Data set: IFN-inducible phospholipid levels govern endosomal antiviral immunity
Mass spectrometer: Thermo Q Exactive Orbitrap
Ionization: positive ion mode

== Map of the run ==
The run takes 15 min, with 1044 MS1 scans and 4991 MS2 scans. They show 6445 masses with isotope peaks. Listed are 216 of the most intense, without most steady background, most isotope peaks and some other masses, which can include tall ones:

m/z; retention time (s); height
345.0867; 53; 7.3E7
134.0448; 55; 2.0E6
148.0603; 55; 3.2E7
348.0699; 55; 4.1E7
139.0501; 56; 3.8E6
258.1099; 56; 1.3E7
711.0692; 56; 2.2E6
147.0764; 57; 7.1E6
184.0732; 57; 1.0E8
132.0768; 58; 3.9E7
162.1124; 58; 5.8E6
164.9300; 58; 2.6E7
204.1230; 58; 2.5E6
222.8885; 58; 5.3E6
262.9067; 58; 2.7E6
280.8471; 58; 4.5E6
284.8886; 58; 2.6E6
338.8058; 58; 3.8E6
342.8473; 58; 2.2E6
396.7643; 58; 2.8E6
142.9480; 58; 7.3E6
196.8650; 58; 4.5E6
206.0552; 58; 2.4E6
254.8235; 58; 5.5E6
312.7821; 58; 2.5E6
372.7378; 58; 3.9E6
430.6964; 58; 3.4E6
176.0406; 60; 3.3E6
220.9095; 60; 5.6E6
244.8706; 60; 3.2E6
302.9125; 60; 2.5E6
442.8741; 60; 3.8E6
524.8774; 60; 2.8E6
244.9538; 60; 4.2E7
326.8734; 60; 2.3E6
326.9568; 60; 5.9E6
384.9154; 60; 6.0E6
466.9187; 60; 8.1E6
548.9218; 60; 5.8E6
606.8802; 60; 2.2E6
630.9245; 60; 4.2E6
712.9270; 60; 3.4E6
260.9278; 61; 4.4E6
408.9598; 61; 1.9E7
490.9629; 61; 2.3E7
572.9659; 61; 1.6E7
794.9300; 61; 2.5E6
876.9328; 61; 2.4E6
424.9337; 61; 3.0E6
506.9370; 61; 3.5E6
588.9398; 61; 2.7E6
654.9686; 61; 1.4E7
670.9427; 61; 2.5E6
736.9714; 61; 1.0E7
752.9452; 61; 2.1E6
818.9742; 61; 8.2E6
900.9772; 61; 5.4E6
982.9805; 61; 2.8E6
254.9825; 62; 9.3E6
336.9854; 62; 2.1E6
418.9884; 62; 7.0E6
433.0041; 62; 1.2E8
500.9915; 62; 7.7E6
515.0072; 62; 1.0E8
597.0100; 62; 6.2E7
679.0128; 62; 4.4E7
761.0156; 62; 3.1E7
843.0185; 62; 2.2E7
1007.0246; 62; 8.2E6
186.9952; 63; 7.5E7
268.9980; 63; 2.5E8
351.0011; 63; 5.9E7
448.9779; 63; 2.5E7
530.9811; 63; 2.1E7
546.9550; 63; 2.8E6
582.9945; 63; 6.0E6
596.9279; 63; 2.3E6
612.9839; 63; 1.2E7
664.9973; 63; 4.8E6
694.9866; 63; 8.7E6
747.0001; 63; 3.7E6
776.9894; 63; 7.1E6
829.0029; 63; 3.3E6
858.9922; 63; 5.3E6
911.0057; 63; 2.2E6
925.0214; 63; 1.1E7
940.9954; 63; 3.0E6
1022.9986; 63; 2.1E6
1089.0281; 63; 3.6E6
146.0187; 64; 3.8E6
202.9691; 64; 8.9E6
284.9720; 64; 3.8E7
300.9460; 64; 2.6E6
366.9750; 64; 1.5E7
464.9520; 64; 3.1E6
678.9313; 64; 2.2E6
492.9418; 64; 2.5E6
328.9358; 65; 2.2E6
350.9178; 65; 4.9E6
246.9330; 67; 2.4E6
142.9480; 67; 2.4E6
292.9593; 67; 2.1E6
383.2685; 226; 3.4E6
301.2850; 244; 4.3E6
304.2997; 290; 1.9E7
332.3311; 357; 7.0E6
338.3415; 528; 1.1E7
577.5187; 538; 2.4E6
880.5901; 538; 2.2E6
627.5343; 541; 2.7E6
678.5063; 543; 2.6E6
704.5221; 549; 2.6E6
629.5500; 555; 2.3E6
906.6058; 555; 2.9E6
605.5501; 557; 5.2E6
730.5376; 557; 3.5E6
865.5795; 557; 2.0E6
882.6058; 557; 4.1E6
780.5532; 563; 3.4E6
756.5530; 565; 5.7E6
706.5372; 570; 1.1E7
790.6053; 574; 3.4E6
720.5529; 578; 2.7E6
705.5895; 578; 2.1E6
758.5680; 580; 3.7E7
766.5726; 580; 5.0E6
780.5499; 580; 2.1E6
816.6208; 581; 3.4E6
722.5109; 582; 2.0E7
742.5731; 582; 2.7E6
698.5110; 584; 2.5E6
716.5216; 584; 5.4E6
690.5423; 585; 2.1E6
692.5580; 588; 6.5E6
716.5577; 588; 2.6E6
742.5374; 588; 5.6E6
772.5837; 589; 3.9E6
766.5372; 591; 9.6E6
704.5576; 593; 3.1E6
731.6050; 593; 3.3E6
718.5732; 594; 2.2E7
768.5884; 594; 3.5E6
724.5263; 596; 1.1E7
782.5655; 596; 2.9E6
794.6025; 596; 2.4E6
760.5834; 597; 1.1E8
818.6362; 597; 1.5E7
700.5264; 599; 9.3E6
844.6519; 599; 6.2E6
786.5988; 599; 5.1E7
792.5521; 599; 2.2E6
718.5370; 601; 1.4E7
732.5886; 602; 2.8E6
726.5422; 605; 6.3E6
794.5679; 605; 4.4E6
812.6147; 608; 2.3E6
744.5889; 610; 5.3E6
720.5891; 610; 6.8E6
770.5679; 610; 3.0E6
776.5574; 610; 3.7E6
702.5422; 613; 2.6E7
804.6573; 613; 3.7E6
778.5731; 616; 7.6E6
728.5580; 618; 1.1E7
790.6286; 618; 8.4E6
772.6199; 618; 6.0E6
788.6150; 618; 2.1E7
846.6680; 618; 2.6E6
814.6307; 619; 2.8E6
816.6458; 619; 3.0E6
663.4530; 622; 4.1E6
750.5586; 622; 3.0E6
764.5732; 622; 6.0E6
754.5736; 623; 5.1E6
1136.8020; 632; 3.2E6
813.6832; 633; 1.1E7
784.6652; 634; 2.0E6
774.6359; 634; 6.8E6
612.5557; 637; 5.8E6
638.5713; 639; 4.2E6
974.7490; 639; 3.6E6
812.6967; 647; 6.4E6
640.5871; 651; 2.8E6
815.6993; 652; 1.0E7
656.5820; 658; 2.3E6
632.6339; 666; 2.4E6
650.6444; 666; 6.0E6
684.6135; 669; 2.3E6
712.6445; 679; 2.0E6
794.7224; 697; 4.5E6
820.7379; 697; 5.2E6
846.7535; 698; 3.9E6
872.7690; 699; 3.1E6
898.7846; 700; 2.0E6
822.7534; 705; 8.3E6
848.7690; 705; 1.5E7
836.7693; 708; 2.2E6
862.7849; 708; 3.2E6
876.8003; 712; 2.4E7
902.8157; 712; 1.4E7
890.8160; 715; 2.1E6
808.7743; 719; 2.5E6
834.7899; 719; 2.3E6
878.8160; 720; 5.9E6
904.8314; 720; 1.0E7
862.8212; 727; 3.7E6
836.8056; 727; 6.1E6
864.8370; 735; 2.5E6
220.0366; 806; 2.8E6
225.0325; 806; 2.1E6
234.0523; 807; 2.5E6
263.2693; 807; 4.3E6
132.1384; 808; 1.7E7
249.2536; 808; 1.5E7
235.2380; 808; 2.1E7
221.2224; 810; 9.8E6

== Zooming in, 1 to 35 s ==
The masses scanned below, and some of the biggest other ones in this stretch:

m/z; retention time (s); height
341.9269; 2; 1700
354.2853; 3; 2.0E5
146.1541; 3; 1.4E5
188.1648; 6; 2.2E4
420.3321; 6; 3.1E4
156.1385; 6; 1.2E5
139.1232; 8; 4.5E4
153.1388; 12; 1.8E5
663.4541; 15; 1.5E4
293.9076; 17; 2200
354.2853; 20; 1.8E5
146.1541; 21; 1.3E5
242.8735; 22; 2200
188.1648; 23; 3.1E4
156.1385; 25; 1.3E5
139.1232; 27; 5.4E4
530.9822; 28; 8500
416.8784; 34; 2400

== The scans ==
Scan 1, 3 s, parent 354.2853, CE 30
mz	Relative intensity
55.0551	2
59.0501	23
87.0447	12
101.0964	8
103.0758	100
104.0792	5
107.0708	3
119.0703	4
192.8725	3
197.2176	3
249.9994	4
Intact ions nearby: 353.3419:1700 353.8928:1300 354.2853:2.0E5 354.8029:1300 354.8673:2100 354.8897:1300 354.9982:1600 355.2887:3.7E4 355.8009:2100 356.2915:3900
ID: C17H40NO6+; most likely C17H36O6 as [M+NH4]+. No structure assigned. Class: Organooxygen compounds.
Ranked candidates for C17H36O6 [M+NH4]+: CCCCOCCOCCOCOCCOCCOCCCC 41% | none of these 59%
Peaks: m/z 59.0501 C3H7O+ | m/z 87.0447 C4H7O2+ | m/z 101.0964 C6H13O+ | m/z 103.0758 C5H11O2+

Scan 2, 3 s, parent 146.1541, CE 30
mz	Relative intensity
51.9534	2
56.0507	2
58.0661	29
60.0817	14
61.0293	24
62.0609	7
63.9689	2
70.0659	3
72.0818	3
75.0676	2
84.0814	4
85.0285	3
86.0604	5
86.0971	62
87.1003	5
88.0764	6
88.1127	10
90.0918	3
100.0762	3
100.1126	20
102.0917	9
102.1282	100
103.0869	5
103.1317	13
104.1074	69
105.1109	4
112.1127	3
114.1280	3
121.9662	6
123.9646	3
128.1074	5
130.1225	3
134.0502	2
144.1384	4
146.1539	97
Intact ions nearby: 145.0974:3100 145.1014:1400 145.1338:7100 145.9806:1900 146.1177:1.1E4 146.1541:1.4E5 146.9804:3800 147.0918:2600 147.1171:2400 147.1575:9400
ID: The ion is C8H20NO+. Class: Organonitrogen compounds.
Peaks: m/z 58.0661 C3H8N+ loss of C5H12O | m/z 60.0817 C3H10N+ loss of C5H10O | m/z 62.0609 C2H8NO+ loss of C6H12 | m/z 86.0971 C5H12N+ loss of C3H8O | m/z 88.0764 C4H10NO+ loss of C4H10 | m/z 88.1127 C5H14N+ loss of C3H6O | m/z 100.1126 C6H14N+ loss of C2H6O | m/z 102.0917 C5H12NO+ loss of C3H8 | m/z 102.1282 C6H16N+ loss of C2H4O | m/z 104.1074 C5H14NO+ loss of C3H6 | m/z 146.1539 C8H20NO+ (precursor)

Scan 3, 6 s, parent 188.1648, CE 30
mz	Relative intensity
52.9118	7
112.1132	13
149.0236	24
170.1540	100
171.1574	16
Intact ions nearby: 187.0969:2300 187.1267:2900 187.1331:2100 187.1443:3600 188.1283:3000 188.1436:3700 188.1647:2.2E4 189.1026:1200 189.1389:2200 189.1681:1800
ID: The ion is C10H22NO2+.
Peaks: m/z 112.1132 C7H14N+ loss of C3H8O2 | m/z 170.1540 C10H20NO+ loss of H2O

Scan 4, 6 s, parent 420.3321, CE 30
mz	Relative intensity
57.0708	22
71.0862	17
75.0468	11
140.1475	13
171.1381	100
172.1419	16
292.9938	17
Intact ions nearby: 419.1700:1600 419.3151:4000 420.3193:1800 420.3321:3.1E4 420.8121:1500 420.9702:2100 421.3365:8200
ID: C22H46NO6+; most likely C22H42O6 as [M+NH4]+. No structure assigned.
Ranked candidates for C22H42O6 [M+NH4]+: Triethylene glycol bis(2-ethylhexanoate), CCCCC(CC)C(=O)OCCOCCOCCOC(=O)C(CC)CCCC 22% | none of these 78%
Peaks: m/z 57.0708 C4H9+ | m/z 71.0862 C5H11+ | m/z 171.1381 C10H19O2+

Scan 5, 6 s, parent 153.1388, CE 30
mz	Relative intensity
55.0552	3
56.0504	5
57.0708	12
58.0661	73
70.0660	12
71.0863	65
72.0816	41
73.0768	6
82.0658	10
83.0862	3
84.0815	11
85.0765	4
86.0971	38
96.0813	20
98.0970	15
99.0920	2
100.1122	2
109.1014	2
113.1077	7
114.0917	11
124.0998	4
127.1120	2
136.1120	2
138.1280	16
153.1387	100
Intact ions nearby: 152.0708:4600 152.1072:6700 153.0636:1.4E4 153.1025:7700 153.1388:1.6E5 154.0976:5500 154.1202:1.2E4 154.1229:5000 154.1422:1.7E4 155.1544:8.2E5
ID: The ion is C9H17N2+.
Peaks: m/z 55.0552 C4H7+ loss of C5H10N2 | m/z 56.0504 C3H6N+ loss of C6H11N | m/z 57.0708 C4H9+ loss of C5H8N2 | m/z 58.0661 C3H8N+ loss of C6H9N | m/z 70.0660 C4H8N+ loss of C5H9N | m/z 71.0863 C5H11+ loss of C4H6N2 | m/z 72.0816 C4H10N+ loss of C5H7N | m/z 73.0768 C3H9N2+ loss of C6H8 | m/z 82.0658 C5H8N+ loss of C4H9N | m/z 83.0862 C6H11+ loss of C3H6N2 | m/z 84.0815 C5H10N+ loss of C4H7N | m/z 85.0765 C4H9N2+ loss of C5H8 | m/z 86.0971 C5H12N+ loss of C4H5N | m/z 96.0813 C6H10N+ loss of C3H7N | m/z 98.0970 C6H12N+ loss of C3H5N | m/z 113.1077 C6H13N2+ loss of C3H4 | m/z 153.1387 C9H17N2+ (precursor)

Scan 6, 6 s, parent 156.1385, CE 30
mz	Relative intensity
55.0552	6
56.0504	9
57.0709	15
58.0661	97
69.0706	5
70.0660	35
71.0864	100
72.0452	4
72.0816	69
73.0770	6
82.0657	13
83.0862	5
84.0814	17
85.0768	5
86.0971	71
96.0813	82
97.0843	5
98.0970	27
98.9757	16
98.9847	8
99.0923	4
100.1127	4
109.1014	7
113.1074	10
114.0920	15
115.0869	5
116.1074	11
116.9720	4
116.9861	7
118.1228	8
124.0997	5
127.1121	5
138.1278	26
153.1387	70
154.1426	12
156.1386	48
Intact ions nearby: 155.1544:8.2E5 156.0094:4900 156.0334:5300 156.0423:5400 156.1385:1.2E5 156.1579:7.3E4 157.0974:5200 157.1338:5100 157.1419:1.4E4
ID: C9H18NO+; most likely C9H17NO as [M+H]+. No structure assigned.
Peaks: m/z 55.0552 C4H7+ loss of C5H11NO | m/z 56.0504 C3H6N+ loss of C6H12O | m/z 57.0709 C4H9+ loss of C5H9NO | m/z 58.0661 C3H8N+ loss of C6H10O | m/z 69.0706 C5H9+ loss of C4H9NO | m/z 70.0660 C4H8N+ loss of C5H10O | m/z 71.0864 C5H11+ loss of C4H7NO | m/z 72.0816 C4H10N+ loss of C5H8O | m/z 82.0657 C5H8N+ loss of C4H10O | m/z 83.0862 C6H11+ loss of C3H7NO | m/z 84.0814 C5H10N+ loss of C4H8O | m/z 86.0971 C5H12N+ loss of C4H6O | m/z 96.0813 C6H10N+ loss of C3H8O | m/z 98.0970 C6H12N+ loss of C3H6O | m/z 100.1127 C6H14N+ loss of C3H4O | m/z 109.1014 C8H13+ loss of CH5NO | m/z 114.0920 C6H12NO+ loss of C3H6 | m/z 116.1074 C6H14NO+ loss of C3H4 | m/z 118.1228 C6H16NO+ loss of C3H2 | m/z 127.1121 C8H15O+ loss of CH3N | m/z 138.1278 C9H16N+ loss of H2O | m/z 156.1386 C9H18NO+ (precursor)

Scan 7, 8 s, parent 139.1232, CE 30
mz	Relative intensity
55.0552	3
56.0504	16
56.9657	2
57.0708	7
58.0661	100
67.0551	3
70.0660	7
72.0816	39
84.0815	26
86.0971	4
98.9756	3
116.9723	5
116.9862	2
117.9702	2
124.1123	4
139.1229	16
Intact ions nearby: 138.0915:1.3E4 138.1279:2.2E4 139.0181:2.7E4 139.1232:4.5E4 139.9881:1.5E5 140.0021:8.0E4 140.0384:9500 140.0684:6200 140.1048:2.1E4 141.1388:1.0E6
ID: The ion is C8H15N2+.
Peaks: m/z 56.0504 C3H6N+ loss of C5H9N | m/z 57.0708 C4H9+ loss of C4H6N2 | m/z 58.0661 C3H8N+ loss of C5H7N | m/z 70.0660 C4H8N+ loss of C4H7N | m/z 72.0816 C4H10N+ loss of C4H5N | m/z 84.0815 C5H10N+ loss of C3H5N | m/z 139.1229 C8H15N2+ (precursor)

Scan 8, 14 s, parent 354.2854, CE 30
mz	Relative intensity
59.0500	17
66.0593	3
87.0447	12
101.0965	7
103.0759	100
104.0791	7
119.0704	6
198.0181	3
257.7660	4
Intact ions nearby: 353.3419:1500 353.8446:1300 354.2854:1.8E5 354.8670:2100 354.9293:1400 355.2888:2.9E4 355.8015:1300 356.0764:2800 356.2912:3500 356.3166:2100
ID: C17H40NO6+; most likely C17H36O6 as [M+NH4]+. No structure assigned. Class: Organooxygen compounds.
Ranked candidates for C17H36O6 [M+NH4]+: CCCCOCCOCCOCOCCOCCOCCCC 40% | none of these 60%
Peaks: m/z 59.0500 C3H7O+ | m/z 87.0447 C4H7O2+ | m/z 101.0965 C6H13O+ | m/z 103.0759 C5H11O2+ | m/z 119.0704 C5H11O3+

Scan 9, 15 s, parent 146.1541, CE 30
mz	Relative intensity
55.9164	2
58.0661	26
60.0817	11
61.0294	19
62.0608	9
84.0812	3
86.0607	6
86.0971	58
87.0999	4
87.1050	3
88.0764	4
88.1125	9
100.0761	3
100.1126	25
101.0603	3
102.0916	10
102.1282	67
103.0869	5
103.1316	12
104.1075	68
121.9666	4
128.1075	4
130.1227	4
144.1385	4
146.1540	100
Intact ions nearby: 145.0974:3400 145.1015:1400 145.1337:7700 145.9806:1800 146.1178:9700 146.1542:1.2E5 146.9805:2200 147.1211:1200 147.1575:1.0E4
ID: The ion is C8H20NO+. Class: Organonitrogen compounds.
Peaks: m/z 58.0661 C3H8N+ loss of C5H12O | m/z 60.0817 C3H10N+ loss of C5H10O | m/z 62.0608 C2H8NO+ loss of C6H12 | m/z 84.0812 C5H10N+ | m/z 86.0971 C5H12N+ loss of C3H8O | m/z 88.0764 C4H10NO+ loss of C4H10 | m/z 88.1125 C5H14N+ loss of C3H6O | m/z 100.1126 C6H14N+ loss of C2H6O | m/z 102.0916 C5H12NO+ loss of C3H8 | m/z 102.1282 C6H16N+ loss of C2H4O | m/z 104.1075 C5H14NO+ loss of C3H6 | m/z 130.1227 C7H16NO+ loss of CH4 | m/z 146.1540 C8H20NO+ (precursor)

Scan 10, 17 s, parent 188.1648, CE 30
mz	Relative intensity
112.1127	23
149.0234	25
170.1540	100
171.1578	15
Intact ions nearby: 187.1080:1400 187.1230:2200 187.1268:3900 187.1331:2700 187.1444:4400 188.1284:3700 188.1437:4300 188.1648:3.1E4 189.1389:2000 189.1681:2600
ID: The ion is C10H22NO2+.
Peaks: m/z 112.1127 C7H14N+ loss of C3H8O2 | m/z 170.1540 C10H20NO+ loss of H2O

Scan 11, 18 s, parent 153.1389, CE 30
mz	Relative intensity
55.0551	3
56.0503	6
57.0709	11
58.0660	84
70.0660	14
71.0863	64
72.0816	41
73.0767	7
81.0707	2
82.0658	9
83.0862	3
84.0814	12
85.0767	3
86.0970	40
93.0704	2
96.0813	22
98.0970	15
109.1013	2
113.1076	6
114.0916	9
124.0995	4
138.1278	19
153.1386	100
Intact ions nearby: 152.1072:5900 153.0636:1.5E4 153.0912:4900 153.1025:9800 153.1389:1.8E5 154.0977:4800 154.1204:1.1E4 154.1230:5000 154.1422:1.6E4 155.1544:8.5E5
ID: The ion is C9H17N2+.
Peaks: m/z 56.0503 C3H6N+ loss of C6H11N | m/z 57.0709 C4H9+ loss of C5H8N2 | m/z 58.0660 C3H8N+ loss of C6H9N | m/z 70.0660 C4H8N+ loss of C5H9N | m/z 71.0863 C5H11+ loss of C4H6N2 | m/z 72.0816 C4H10N+ loss of C5H7N | m/z 73.0767 C3H9N2+ loss of C6H8 | m/z 82.0658 C5H8N+ loss of C4H9N | m/z 84.0814 C5H10N+ loss of C4H7N | m/z 86.0970 C5H12N+ loss of C4H5N | m/z 96.0813 C6H10N+ loss of C3H7N | m/z 98.0970 C6H12N+ loss of C3H5N | m/z 113.1076 C6H13N2+ loss of C3H4 | m/z 153.1386 C9H17N2+ (precursor)

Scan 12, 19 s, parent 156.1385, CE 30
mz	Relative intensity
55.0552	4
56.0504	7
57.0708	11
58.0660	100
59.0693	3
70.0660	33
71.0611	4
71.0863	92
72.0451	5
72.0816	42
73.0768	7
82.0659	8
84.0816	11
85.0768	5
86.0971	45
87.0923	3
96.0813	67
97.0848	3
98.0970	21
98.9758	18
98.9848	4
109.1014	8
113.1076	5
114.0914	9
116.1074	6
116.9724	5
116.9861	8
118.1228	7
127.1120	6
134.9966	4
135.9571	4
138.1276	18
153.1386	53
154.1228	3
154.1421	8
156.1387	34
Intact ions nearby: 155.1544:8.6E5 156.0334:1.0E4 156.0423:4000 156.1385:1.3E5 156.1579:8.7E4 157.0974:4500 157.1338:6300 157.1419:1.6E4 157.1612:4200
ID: C9H18NO+; most likely C9H17NO as [M+H]+. No structure assigned.
Peaks: m/z 56.0504 C3H6N+ loss of C6H12O | m/z 57.0708 C4H9+ loss of C5H9NO | m/z 58.0660 C3H8N+ loss of C6H10O | m/z 70.0660 C4H8N+ loss of C5H10O | m/z 71.0863 C5H11+ loss of C4H7NO | m/z 72.0451 C3H6NO+ loss of C6H12 | m/z 72.0816 C4H10N+ loss of C5H8O | m/z 82.0659 C5H8N+ loss of C4H10O | m/z 84.0816 C5H10N+ loss of C4H8O | m/z 86.0971 C5H12N+ loss of C4H6O | m/z 96.0813 C6H10N+ loss of C3H8O | m/z 98.0970 C6H12N+ loss of C3H6O | m/z 109.1014 C8H13+ loss of CH5NO | m/z 114.0914 C6H12NO+ loss of C3H6 | m/z 116.1074 C6H14NO+ loss of C3H4 | m/z 118.1228 C6H16NO+ loss of C3H2 | m/z 127.1120 C8H15O+ loss of CH3N | m/z 138.1276 C9H16N+ loss of H2O | m/z 156.1387 C9H18NO+ (precursor)

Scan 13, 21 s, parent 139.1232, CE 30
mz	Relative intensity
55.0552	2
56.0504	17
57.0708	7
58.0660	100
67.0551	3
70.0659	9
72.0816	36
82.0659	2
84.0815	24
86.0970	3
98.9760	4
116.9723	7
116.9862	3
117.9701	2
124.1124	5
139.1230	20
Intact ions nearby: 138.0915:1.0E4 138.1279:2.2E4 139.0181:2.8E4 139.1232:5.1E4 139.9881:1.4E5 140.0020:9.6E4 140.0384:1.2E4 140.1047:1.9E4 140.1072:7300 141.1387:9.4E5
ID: The ion is C8H15N2+.
Peaks: m/z 56.0504 C3H6N+ loss of C5H9N | m/z 57.0708 C4H9+ loss of C4H6N2 | m/z 58.0660 C3H8N+ loss of C5H7N | m/z 70.0659 C4H8N+ loss of C4H7N | m/z 72.0816 C4H10N+ loss of C4H5N | m/z 84.0815 C5H10N+ loss of C3H5N | m/z 139.1230 C8H15N2+ (precursor)

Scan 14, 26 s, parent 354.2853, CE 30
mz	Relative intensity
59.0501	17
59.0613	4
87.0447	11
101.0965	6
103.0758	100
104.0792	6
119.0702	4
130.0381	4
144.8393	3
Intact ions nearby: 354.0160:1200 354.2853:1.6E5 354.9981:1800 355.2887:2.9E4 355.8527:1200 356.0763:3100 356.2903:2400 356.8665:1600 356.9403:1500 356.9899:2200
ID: C17H40NO6+; most likely C17H36O6 as [M+NH4]+. No structure assigned. Class: Organooxygen compounds.
Ranked candidates for C17H36O6 [M+NH4]+: CCCCOCCOCCOCOCCOCCOCCCC 40% | none of these 60%
Peaks: m/z 59.0501 C3H7O+ | m/z 87.0447 C4H7O2+ | m/z 101.0965 C6H13O+ | m/z 103.0758 C5H11O2+

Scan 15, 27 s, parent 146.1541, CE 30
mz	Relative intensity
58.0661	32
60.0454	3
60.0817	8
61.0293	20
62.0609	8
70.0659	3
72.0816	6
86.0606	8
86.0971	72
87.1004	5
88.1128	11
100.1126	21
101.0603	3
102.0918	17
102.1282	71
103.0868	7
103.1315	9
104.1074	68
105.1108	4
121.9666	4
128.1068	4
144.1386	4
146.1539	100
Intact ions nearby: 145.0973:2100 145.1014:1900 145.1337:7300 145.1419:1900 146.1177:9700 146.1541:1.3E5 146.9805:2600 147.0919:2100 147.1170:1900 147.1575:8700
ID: The ion is C8H20NO+. Class: Organonitrogen compounds.
Peaks: m/z 58.0661 C3H8N+ loss of C5H12O | m/z 60.0454 C2H6NO+ loss of C6H14 | m/z 60.0817 C3H10N+ loss of C5H10O | m/z 62.0609 C2H8NO+ loss of C6H12 | m/z 70.0659 C4H8N+ | m/z 72.0816 C4H10N+ loss of C4H10O | m/z 86.0971 C5H12N+ loss of C3H8O | m/z 88.1128 C5H14N+ loss of C3H6O | m/z 100.1126 C6H14N+ loss of C2H6O | m/z 102.0918 C5H12NO+ loss of C3H8 | m/z 102.1282 C6H16N+ loss of C2H4O | m/z 104.1074 C5H14NO+ loss of C3H6 | m/z 146.1539 C8H20NO+ (precursor)

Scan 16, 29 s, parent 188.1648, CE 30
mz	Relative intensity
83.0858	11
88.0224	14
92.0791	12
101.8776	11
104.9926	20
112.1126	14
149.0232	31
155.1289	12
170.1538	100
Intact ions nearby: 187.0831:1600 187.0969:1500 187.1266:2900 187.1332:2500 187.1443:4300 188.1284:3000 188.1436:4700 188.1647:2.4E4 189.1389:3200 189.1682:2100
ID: The ion is C10H22NO2+.
Peaks: m/z 83.0858 C6H11+ loss of C4H11NO2 | m/z 112.1126 C7H14N+ loss of C3H8O2 | m/z 170.1538 C10H20NO+ loss of H2O

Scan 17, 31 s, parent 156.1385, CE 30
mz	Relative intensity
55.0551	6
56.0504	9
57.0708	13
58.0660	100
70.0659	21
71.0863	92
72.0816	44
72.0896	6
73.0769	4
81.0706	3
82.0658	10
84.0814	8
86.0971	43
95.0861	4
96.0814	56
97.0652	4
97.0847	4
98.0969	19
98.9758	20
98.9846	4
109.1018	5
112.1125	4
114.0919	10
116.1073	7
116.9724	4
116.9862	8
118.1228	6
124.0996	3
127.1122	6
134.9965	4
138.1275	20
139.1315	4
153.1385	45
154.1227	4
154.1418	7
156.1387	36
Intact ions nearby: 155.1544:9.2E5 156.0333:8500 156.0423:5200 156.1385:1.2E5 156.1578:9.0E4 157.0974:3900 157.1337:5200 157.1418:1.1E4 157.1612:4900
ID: C9H18NO+; most likely C9H17NO as [M+H]+. No structure assigned.
Peaks: m/z 55.0551 C4H7+ loss of C5H11NO | m/z 56.0504 C3H6N+ loss of C6H12O | m/z 57.0708 C4H9+ loss of C5H9NO | m/z 58.0660 C3H8N+ loss of C6H10O | m/z 70.0659 C4H8N+ loss of C5H10O | m/z 71.0863 C5H11+ loss of C4H7NO | m/z 72.0816 C4H10N+ loss of C5H8O | m/z 82.0658 C5H8N+ loss of C4H10O | m/z 84.0814 C5H10N+ loss of C4H8O | m/z 86.0971 C5H12N+ loss of C4H6O | m/z 96.0814 C6H10N+ loss of C3H8O | m/z 98.0969 C6H12N+ loss of C3H6O | m/z 109.1018 C8H13+ loss of CH5NO | m/z 114.0919 C6H12NO+ loss of C3H6 | m/z 116.1073 C6H14NO+ loss of C3H4 | m/z 118.1228 C6H16NO+ loss of C3H2 | m/z 127.1122 C8H15O+ loss of CH3N | m/z 138.1275 C9H16N+ loss of H2O | m/z 156.1387 C9H18NO+ (precursor)

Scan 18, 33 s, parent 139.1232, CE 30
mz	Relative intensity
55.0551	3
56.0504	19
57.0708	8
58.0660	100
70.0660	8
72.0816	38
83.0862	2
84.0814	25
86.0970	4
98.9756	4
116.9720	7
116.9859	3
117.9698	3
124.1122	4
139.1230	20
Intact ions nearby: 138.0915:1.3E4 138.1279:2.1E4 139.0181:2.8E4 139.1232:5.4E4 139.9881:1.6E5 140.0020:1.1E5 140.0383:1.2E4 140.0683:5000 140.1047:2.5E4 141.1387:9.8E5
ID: The ion is C8H15N2+.
Peaks: m/z 56.0504 C3H6N+ loss of C5H9N | m/z 57.0708 C4H9+ loss of C4H6N2 | m/z 58.0660 C3H8N+ loss of C5H7N | m/z 70.0660 C4H8N+ loss of C4H7N | m/z 72.0816 C4H10N+ loss of C4H5N | m/z 84.0814 C5H10N+ loss of C3H5N | m/z 139.1230 C8H15N2+ (precursor)

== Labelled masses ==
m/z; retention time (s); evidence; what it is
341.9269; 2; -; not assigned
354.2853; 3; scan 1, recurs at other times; probably C17H36O6 [M+NH4]+ (perhaps background, or a peak's tail)
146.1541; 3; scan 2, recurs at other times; C8H20NO+ (perhaps background, or a peak's tail)
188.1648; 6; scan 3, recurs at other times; C10H22NO2+ (perhaps background, or a peak's tail)
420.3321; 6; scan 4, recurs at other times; probably C22H42O6 [M+NH4]+ (perhaps background, or a peak's tail)
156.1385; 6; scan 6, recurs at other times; probably C9H17NO [M+H]+ (perhaps background, or a peak's tail)
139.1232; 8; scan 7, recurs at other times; C8H15N2+ (perhaps background, or a peak's tail)
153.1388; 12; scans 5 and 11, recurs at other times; C9H17N2+ (perhaps background, or a peak's tail)
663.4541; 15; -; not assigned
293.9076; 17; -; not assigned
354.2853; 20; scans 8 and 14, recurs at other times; probably C17H36O6 [M+NH4]+ (perhaps background, or a peak's tail)
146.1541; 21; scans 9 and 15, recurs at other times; C8H20NO+ (perhaps background, or a peak's tail)
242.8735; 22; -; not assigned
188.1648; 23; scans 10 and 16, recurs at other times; C10H22NO2+ (perhaps background, or a peak's tail)
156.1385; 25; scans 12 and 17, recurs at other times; probably C9H17NO [M+H]+ (perhaps background, or a peak's tail)
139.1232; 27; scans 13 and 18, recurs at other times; C8H15N2+ (perhaps background, or a peak's tail)
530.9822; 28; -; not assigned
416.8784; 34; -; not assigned